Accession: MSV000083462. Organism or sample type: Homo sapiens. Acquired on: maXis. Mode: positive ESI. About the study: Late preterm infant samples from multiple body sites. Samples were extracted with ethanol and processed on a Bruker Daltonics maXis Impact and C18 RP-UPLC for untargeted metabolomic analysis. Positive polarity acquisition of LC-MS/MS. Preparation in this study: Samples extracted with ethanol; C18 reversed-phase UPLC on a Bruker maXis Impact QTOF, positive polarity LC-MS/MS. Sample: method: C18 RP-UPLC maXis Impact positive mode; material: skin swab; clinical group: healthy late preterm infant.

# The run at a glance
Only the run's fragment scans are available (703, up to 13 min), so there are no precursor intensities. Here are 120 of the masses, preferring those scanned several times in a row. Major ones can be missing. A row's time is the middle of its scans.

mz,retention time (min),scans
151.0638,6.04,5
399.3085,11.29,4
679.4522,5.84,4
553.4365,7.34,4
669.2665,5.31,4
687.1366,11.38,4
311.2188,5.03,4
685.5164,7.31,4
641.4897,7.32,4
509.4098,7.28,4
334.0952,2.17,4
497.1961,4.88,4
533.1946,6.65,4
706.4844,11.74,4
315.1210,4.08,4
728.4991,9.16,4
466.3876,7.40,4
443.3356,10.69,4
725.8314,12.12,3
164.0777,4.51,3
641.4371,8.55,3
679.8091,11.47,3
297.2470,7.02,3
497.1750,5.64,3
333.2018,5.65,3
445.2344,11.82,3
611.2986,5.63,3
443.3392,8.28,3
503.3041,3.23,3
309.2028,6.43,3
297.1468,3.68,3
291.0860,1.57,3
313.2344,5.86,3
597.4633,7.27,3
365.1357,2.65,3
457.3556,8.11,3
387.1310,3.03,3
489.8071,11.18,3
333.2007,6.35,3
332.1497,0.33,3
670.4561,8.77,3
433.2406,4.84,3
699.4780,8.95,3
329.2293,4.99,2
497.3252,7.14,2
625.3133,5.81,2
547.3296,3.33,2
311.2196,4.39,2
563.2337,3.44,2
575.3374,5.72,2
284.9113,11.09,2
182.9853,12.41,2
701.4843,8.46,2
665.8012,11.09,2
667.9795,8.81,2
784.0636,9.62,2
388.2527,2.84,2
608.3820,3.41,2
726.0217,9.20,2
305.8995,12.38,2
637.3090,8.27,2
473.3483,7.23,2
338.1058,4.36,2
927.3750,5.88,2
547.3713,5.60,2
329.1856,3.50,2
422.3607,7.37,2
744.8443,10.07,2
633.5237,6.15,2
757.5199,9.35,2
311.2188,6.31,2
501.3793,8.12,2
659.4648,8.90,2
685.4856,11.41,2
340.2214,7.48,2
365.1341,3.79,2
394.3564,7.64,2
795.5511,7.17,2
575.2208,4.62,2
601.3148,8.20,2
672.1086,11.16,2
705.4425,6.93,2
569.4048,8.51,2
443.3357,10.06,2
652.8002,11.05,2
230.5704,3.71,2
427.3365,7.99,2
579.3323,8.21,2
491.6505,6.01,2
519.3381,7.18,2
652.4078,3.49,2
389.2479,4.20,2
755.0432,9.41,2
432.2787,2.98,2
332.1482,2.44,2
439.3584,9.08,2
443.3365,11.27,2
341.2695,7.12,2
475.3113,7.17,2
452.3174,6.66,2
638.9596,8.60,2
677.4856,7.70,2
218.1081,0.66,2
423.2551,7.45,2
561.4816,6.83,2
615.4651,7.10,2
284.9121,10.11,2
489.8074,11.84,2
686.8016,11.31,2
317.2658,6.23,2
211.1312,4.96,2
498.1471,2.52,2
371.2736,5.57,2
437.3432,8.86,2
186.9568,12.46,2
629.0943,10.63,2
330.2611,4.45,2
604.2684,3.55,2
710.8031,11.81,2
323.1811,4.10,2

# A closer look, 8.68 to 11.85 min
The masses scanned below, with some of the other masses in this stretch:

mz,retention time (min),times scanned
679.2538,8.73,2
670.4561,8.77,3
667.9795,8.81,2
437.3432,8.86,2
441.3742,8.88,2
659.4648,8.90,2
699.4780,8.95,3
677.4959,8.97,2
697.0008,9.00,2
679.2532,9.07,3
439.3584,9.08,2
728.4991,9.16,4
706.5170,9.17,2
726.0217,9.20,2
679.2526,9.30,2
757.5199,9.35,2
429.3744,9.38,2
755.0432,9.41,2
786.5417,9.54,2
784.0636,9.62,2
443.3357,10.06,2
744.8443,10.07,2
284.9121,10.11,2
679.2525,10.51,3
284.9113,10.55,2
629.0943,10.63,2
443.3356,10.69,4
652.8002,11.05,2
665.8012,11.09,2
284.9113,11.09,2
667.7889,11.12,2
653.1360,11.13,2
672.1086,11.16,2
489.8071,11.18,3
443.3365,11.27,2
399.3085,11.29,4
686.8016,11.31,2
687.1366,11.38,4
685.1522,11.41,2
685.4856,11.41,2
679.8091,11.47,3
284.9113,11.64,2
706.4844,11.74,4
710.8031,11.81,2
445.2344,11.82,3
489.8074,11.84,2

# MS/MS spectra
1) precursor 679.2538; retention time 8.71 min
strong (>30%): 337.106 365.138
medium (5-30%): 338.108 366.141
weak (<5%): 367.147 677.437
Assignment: Formula candidates: C40H39O10+, score 0.14.

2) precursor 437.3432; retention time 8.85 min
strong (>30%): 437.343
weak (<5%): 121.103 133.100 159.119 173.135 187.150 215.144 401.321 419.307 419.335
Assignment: Assigned ions: 419.335 C30H43O+, 159.119 C12H15+. Ion formula probably C30H45O2+. Estimated probability 0.51.

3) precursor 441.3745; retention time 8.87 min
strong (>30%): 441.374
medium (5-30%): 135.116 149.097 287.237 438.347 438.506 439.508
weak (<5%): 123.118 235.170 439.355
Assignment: Ion C30H49O2+, likely [M+H]+ of C30H48O2; structure open. A better scan would help confirm this. Estimated probability 0.71.
Structure candidates for C30H48O2 [M+H]+, most likely first: 11-oxo-alpha-amyrin, CC1CCC2(C)CCC3(C)C(=CC(=O)C4C5(C)CCC(O)C(C)(C)C5CCC43C)C2C1C (12%); 11-oxo-beta-amyrin, CC1(C)CCC2(C)CCC3(C)C(=CC(=O)C4C5(C)CCC(O)C(C)(C)C5CCC43C)C2C1 (10%); not listed (78%)

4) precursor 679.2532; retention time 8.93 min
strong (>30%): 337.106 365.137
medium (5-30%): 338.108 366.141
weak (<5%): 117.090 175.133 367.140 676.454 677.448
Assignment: Formula candidates: C40H39O10+, score 0.19.

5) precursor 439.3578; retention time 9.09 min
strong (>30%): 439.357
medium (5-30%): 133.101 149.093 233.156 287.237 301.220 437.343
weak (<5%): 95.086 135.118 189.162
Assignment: Assigned ions: 301.220 C20H29O2+, 287.237 C20H31O+, 233.156 C15H21O2+. Ion C30H47O2+, likely [M+H]+ of C30H46O2; structure open. Estimated probability 0.78.
Structure candidates for C30H46O2 [M+H]+, most likely first: CC1(C)C=C2C3CC(=O)C4C5(C)CCC(=O)C(C)(C)C5CCC4(C)C3(C)CCC2(C)CC1 (15%); CC1CCC2(C)CCC3(C)C(=CC(=O)C4C5(C)CCC(=O)C(C)(C)C5CCC43C)C2C1C (6%); CC1(CO)CCC2(C)CCC3(C)C(=CC(=O)C4C5(C)CC=CC(C)(C)C5CCC43C)C2C1 (6%); not listed (73%)

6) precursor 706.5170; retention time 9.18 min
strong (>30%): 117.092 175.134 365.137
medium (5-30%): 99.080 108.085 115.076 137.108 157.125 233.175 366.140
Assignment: Ion formula probably C41H73NO6P+. Another ion of the same compound would help confirm this.

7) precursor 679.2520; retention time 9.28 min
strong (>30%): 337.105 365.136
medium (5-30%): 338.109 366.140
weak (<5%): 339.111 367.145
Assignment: Formula candidates: C40H39O10+, score 0.15.

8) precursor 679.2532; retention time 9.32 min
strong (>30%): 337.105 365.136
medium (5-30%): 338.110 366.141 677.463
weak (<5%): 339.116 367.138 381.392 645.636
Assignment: Formula candidates: C40H39O10+, score 0.13.

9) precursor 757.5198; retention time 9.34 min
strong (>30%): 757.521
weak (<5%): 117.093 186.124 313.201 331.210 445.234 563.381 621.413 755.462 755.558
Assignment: Ion formula probably C42H75N2NaO6P+. Another ion of the same compound would help confirm this.

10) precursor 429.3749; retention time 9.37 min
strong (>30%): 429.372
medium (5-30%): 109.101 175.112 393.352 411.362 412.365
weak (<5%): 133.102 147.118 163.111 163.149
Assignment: Assigned product ions: 411.362 C29H47O+, 393.352 C29H45+, 175.112 C12H15O+, 163.111 C11H15O+, 133.102 C10H13+, 109.101 C8H13+. Ion C29H49O2+, likely [M+H]+ of C29H48O2; structure open. Estimated probability 0.78.
Structure candidates for C29H48O2 [M+H]+, most likely first: CCC(CCC(C)C1CCC2C3C(=O)C=C4CC(O)CCC4(C)C3CCC12C)C(C)C (12%); CCC(CCC(C)C1CCC2C3C(C=O)=C4CC(O)CCC4(C)C3CCC12C)C(C)C (8%); Stigmastane-3,6-dione, CCC(CCC(C)C1CCC2C3CC(=O)C4CC(=O)CCC4(C)C3CCC12C)C(C)C (4%); not listed (76%)

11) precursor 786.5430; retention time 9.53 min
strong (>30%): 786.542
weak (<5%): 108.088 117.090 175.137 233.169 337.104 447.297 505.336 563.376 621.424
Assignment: Tentatively the lipid PC O-36:6 (C44H78NO7P, [M+Na]+). Another ion of the same compound would help confirm this. Estimated probability 0.69.

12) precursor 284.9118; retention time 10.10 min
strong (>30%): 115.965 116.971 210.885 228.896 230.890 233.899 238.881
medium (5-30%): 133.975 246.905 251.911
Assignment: Likely inorganic or metal-containing ion. Estimated probability 0.80.

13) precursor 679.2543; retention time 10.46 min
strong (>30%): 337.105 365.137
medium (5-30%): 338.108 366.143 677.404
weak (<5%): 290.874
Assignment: Formula candidates: C40H39O10+, score 0.17.

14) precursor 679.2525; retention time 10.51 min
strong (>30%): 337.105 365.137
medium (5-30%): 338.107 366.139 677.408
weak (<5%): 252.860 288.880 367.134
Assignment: Formula candidates: C40H39O10+, score 0.29.

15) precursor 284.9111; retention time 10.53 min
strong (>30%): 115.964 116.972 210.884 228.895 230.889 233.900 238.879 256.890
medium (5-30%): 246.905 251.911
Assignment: Likely inorganic or metal-containing ion. Estimated probability 0.80.

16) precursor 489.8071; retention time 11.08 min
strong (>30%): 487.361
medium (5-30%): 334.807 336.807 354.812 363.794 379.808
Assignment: Likely inorganic or metal-containing ion. Estimated probability 0.80.

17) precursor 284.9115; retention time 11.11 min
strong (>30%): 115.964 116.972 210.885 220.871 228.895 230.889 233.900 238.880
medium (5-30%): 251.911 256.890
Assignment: Likely inorganic or metal-containing ion. Estimated probability 0.80.

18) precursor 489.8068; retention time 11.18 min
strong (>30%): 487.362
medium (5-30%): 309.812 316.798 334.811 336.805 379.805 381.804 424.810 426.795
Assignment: Likely inorganic or metal-containing ion. Estimated probability 0.80.

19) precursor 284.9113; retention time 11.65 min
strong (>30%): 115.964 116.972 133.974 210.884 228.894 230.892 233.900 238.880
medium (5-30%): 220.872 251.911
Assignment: Likely inorganic or metal-containing ion. Estimated probability 0.80.

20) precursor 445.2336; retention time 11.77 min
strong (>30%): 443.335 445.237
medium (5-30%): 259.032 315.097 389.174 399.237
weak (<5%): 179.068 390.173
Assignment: Fragments: 389.174 C16H31NaO7P+, 315.097 C12H21NaO6P+, 259.032 C8H13NaO6P+. Ion formula probably C20H39NaO7P+. Much of the strong signal is not assigned to this ion.

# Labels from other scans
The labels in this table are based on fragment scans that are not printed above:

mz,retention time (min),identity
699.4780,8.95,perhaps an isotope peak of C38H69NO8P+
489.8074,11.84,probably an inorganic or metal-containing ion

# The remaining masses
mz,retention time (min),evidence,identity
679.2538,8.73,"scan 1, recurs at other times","no label (perhaps background, or a peak's tail)"
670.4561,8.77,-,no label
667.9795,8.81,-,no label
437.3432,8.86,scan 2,tentatively C30H45O2+
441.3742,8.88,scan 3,probably C30H48O2 [M+H]+
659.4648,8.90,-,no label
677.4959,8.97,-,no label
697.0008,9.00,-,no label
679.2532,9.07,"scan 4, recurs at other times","no label (perhaps background, or a peak's tail)"
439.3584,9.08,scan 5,probably C30H46O2 [M+H]+
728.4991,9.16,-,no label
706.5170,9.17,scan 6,tentatively C41H73NO6P+
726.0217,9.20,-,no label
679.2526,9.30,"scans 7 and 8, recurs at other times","no label (perhaps background, or a peak's tail)"
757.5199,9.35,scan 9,tentatively C42H75N2NaO6P+
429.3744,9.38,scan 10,probably C29H48O2 [M+H]+
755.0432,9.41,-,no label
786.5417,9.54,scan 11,"tentatively PC O-36:6, C44H78NO7P [M+Na]+"
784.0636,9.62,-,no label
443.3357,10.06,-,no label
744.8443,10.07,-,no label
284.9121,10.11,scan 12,probably an inorganic or metal-containing ion
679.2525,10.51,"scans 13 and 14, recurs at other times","no label (perhaps background, or a peak's tail)"
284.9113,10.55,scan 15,probably an inorganic or metal-containing ion
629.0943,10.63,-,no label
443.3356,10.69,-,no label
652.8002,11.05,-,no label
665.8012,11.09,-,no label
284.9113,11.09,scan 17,probably an inorganic or metal-containing ion
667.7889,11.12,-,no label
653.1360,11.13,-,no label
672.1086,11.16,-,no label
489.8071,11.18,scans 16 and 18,probably an inorganic or metal-containing ion
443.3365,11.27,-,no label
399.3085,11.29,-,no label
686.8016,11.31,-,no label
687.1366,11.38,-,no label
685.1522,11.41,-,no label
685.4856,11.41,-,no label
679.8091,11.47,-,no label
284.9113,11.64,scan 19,probably an inorganic or metal-containing ion
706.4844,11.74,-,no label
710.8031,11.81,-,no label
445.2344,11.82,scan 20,tentatively C20H39NaO7P+ (the spectrum may be mixed)